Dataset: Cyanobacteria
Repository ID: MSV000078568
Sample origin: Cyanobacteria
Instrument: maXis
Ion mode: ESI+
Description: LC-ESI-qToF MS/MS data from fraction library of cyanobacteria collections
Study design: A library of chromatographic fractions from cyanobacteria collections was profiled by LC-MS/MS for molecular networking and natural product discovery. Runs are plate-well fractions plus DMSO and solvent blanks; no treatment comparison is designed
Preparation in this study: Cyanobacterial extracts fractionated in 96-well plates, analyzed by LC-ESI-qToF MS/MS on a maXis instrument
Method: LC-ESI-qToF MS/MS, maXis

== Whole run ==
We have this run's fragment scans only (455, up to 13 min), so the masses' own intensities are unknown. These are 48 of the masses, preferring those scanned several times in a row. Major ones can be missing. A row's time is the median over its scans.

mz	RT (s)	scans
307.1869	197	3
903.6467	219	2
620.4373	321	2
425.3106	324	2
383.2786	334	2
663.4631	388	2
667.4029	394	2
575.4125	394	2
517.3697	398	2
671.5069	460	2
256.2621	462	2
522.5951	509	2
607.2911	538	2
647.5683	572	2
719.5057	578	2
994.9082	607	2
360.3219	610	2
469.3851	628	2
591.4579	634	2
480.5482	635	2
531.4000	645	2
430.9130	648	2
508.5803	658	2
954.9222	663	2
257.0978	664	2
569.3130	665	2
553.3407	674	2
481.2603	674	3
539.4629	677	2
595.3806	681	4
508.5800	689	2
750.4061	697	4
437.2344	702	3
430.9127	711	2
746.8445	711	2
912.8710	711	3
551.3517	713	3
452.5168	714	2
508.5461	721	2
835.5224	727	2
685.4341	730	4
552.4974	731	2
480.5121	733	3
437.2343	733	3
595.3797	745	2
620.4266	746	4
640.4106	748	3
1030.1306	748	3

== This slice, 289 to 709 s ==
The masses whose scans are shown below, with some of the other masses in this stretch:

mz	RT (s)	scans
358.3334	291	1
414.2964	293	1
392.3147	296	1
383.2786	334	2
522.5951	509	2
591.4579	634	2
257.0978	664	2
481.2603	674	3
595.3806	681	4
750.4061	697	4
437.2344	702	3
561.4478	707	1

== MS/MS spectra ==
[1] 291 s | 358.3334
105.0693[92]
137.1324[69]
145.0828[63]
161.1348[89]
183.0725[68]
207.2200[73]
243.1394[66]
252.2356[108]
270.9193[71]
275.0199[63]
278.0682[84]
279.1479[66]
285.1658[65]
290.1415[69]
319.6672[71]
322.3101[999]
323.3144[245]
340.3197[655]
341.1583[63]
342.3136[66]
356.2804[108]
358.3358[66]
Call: Best ion formula, uncertain: C21H44NO3+. Confidence 0.82.
Peaks: m/z 340.3197 C21H42NO2+ loss of H2O; m/z 322.3101 C21H40NO+ loss of 2 H2O; m/z 137.1324 C10H17+; m/z 105.0693 C8H9+

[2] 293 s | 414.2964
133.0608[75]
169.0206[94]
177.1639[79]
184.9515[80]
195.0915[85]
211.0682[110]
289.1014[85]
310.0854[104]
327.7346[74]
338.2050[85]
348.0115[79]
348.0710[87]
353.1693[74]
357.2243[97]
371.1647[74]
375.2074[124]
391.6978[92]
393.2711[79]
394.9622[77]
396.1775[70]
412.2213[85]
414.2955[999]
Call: Best ion formula, uncertain: C24H41NNaO3+. This ion alone may not settle the call.

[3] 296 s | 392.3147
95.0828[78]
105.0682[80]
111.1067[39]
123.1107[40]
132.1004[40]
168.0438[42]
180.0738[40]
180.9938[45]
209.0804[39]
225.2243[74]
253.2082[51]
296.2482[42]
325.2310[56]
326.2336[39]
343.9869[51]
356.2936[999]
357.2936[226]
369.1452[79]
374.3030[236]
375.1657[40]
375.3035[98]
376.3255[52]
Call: Ion C24H42NO3+, likely [M+H]+ of C24H41NO3; structure open. Confidence 0.74.
Peaks: m/z 374.3030 C24H40NO2+ loss of H2O; m/z 356.2936 C24H38NO+ loss of 2 H2O; m/z 132.1004 C6H14NO2+; m/z 105.0682 C8H9+

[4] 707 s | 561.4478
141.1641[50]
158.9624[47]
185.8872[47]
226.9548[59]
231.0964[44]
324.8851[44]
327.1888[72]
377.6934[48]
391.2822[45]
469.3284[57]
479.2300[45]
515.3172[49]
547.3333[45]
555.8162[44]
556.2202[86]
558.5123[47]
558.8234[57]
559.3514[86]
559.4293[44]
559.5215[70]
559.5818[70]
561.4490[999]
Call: Best ion formula, uncertain: C33H62NaO5+. This ion alone may not settle the call.

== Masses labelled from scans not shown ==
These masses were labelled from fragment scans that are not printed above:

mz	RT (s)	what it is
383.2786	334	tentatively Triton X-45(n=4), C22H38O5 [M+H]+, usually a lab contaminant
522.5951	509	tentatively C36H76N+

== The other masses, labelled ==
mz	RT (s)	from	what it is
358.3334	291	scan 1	tentatively C21H44NO3+
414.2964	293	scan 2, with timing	probably [M+Na]+ of the molecule that gives 392.3147 (C24H41NO3)
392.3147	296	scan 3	probably C24H41NO3 [M+H]+
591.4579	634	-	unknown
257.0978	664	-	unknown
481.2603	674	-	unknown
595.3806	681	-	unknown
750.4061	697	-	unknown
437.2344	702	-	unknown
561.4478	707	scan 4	tentatively C33H62NaO5+

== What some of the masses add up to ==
- At 296 s, 2 masses probably come from one molecule, C24H41NO3: 392.3147 [M+H]+ and 414.2964 [M+Na]+.